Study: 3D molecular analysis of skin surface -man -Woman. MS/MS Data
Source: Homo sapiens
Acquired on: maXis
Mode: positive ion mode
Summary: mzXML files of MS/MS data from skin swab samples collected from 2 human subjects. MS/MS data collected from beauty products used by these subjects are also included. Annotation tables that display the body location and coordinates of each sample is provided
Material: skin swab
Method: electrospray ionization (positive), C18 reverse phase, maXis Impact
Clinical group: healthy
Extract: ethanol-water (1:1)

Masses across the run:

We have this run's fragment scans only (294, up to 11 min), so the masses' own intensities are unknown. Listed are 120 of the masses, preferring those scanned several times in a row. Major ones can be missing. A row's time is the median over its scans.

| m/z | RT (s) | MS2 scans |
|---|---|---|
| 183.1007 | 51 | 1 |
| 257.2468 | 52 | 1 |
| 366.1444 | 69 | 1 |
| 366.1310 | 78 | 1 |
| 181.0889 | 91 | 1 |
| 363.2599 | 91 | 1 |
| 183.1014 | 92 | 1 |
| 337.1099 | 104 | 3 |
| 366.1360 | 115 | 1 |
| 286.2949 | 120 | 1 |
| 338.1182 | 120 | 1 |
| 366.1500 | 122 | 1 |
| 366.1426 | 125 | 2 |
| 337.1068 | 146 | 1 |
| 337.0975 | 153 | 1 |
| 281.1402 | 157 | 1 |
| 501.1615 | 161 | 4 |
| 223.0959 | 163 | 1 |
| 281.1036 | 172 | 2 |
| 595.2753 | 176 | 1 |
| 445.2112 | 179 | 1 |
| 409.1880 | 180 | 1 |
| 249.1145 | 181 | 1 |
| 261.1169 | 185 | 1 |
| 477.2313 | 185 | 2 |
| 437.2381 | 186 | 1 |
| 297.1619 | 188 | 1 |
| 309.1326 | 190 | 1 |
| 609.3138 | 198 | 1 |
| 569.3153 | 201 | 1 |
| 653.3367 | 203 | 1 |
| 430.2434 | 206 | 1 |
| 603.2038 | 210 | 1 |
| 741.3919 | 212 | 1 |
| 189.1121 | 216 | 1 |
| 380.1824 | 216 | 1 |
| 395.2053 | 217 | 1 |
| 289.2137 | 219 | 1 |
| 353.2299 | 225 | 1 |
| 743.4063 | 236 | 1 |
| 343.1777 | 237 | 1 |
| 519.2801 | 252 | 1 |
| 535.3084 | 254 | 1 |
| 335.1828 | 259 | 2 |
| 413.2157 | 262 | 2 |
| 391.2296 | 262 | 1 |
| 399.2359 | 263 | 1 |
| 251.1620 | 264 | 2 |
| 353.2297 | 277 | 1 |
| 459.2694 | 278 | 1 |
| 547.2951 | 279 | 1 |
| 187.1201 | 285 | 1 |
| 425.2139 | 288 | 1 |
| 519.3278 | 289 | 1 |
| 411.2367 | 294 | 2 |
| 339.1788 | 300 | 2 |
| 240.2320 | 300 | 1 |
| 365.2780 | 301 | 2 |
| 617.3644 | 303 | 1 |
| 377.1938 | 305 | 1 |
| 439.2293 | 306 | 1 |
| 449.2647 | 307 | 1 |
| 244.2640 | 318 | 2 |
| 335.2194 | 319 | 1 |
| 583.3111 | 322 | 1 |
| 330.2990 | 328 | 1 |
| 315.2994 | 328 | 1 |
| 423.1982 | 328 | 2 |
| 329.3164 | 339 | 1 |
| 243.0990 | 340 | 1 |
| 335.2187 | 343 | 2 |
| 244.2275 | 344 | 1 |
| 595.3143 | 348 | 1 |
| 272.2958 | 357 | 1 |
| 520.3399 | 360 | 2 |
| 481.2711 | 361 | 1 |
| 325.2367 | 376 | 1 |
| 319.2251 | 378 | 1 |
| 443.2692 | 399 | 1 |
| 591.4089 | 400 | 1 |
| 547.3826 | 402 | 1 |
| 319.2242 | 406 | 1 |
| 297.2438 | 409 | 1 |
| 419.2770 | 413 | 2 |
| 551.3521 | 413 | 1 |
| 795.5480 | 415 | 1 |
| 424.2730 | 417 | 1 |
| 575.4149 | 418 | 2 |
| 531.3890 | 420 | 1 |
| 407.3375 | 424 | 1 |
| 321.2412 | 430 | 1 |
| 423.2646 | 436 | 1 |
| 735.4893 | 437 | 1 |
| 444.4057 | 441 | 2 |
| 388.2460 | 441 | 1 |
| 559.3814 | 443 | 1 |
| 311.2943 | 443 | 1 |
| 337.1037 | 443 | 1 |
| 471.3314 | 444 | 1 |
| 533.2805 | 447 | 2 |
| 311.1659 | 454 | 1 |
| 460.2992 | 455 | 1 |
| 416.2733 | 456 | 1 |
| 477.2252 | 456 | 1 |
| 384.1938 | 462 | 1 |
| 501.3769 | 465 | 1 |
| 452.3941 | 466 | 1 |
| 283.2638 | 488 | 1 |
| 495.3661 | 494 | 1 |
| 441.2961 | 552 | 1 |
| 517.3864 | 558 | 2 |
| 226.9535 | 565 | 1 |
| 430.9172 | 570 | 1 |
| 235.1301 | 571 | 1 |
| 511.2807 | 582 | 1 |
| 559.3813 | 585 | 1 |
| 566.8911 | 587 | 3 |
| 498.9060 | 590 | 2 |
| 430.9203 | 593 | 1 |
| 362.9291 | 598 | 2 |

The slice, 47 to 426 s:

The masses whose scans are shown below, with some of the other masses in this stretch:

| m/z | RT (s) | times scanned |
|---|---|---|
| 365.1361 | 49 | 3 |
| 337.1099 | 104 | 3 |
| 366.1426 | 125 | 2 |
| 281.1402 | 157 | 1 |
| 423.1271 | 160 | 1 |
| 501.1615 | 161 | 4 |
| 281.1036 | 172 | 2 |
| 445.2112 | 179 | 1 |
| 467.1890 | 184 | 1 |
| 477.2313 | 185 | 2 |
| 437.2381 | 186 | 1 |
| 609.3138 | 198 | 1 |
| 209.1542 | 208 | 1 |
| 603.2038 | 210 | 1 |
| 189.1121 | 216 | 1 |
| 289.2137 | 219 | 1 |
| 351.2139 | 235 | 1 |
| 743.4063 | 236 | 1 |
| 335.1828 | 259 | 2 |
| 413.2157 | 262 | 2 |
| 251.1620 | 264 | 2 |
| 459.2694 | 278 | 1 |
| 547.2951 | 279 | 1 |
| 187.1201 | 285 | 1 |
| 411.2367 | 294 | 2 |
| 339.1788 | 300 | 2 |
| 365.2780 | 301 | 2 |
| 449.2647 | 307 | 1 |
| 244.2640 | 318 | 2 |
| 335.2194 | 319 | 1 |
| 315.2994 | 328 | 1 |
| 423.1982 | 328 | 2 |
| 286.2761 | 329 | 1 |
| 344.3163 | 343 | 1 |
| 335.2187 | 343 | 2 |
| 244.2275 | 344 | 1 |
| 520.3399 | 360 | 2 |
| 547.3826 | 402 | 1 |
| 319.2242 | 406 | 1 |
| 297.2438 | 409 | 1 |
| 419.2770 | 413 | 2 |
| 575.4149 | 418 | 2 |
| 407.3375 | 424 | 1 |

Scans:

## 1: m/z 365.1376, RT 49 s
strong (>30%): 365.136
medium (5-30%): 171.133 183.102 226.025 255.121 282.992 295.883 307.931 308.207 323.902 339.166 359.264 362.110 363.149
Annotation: Composition C20H22NaO5+; not identified further. Another ion of the same compound would help confirm this.

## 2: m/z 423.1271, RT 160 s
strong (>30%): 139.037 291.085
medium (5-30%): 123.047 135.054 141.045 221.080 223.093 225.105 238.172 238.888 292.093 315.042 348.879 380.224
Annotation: Tentatively Oc1ccc(C2Oc3cc(OC4OCC(O)C(O)C4O)cc(O)c3CC2O)cc1O or a related isomer (C20H22O10, [M+H]+). Much of the strong signal is not assigned to this ion.

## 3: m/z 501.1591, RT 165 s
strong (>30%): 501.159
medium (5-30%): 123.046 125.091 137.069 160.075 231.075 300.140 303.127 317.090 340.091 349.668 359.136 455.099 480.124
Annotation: Ion formula probably C20H30NaO13+. This spectrum alone may not be enough to confirm it.
Peak assignments:
303.127 C10H23O10+
359.136 C16H23O9+
501.159 C20H30NaO13+ (precursor)

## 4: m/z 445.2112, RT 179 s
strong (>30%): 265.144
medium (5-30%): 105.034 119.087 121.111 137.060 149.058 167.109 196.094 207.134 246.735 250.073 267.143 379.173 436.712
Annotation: Ion formula probably C21H33O10+. A better scan would help confirm this. Much of the strong signal is not assigned to this ion.

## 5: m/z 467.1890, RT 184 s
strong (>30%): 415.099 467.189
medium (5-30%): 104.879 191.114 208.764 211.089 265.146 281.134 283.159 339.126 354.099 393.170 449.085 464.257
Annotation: Ion formula probably C21H32NaO10+. Another ion of the same compound would help confirm this. Much of the strong signal is not assigned to this ion.

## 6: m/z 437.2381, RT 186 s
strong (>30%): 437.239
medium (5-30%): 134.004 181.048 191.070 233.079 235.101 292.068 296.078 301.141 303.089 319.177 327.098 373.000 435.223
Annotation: Ion formula probably C18H38NaO10+. Another ion of the same compound would help confirm this. Much of the strong signal is not assigned to this ion.

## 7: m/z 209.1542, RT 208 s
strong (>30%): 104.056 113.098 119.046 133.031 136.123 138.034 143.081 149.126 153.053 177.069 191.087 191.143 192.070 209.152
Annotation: Ion formula probably C13H21O2+. Much of the strong signal is not assigned to this ion.

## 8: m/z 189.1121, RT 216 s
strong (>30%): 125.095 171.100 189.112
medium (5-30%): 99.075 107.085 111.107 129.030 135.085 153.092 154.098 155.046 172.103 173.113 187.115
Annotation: Ion formula probably C9H17O4+. A better scan would help confirm this.
Peak assignments:
107.085 C8H11+
125.095 C8H13O+ (CH2O2 + H2O lost)
153.092 C9H13O2+ (2 H2O lost)
171.100 C9H15O3+ (H2O lost)
189.112 C9H17O4+ (precursor)

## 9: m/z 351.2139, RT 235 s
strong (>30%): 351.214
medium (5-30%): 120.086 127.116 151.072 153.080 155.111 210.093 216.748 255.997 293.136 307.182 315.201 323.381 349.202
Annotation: Ion formula probably C18H32NaO5+. This spectrum alone may not be enough to confirm it. Much of the strong signal is not assigned to this ion.

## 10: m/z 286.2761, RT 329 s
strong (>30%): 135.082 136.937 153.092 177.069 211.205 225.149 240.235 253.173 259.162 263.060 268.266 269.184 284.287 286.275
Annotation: Ion formula probably C17H36NO2+. A better scan would help confirm this. Much of the strong signal is not assigned to this ion.

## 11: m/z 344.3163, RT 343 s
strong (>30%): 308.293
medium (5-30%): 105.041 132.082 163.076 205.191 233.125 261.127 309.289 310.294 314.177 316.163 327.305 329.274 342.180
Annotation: Ion formula probably C20H42NO3+. Much of the strong signal is not assigned to this ion.

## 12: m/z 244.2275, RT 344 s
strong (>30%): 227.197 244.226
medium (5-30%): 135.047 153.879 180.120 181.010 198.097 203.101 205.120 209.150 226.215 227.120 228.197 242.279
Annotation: Ion formula probably C14H30NO2+.

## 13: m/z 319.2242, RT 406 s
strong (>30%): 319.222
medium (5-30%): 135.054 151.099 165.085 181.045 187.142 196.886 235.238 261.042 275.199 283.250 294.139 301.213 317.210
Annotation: Ion formula probably C18H32NaO3+. Another ion of the same compound would help confirm this.

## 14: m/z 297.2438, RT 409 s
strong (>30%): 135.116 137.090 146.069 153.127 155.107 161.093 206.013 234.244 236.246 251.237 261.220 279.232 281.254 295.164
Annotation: Ion formula probably C18H33O3+. Much of the strong signal is not assigned to this ion.

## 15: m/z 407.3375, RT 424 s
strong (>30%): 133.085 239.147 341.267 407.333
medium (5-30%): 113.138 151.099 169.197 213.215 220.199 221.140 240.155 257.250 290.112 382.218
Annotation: Tentatively Laureth-5, CCCCCCCCCCCCOCCOCCOCCOCCOCCO or a related isomer (C22H46O6, [M+H]+).

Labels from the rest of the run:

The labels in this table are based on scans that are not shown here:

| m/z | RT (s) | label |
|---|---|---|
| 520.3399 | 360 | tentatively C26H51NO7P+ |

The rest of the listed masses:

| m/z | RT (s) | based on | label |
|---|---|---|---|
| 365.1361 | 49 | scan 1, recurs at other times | probably C20H22NaO5+ (perhaps background, or a peak's tail) |
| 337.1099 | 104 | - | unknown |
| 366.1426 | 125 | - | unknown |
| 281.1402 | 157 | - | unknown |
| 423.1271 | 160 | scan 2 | tentatively Oc1ccc(C2Oc3cc(OC4OCC(O)C(O)C4O)cc(O)c3CC2O)cc1O or an isomer, C20H22O10 [M+H]+ (the spectrum may be mixed) |
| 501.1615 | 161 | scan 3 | tentatively C20H30NaO13+ |
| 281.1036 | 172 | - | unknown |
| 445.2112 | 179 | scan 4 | tentatively C21H33O10+ (the spectrum may be mixed) |
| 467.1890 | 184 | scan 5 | tentatively C21H32NaO10+ (the spectrum may be mixed) |
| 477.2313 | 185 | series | probably a PEG-type polymer or detergent, in a series with steps of C2H4O |
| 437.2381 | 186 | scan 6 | tentatively C18H38NaO10+ (the spectrum may be mixed) |
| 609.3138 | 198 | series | probably a PEG-type polymer or detergent, in a series with steps of C2H4O |
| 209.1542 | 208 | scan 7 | tentatively C13H21O2+ (the spectrum may be mixed) |
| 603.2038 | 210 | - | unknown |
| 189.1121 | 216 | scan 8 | tentatively C9H17O4+ |
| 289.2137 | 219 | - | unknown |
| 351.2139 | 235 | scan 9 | tentatively C18H32NaO5+ (the spectrum may be mixed) |
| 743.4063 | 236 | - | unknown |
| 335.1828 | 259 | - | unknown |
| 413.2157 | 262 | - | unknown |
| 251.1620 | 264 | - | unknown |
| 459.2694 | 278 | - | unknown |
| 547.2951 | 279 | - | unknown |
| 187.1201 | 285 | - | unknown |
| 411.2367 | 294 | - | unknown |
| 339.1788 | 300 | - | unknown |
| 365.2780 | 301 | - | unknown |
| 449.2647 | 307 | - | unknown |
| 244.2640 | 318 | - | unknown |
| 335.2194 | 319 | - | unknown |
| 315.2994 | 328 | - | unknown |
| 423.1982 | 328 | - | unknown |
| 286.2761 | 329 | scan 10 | tentatively C17H36NO2+ (the spectrum may be mixed) |
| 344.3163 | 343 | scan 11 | tentatively C20H42NO3+ (the spectrum may be mixed) |
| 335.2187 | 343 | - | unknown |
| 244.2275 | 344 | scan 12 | tentatively C14H30NO2+ |
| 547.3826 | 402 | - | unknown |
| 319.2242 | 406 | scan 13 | tentatively C18H32NaO3+ |
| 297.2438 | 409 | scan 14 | tentatively C18H33O3+ (the spectrum may be mixed) |
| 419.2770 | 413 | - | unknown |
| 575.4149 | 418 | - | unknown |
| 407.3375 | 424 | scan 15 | tentatively Laureth-5 or an isomer, C22H46O6 [M+H]+, usually a lab contaminant |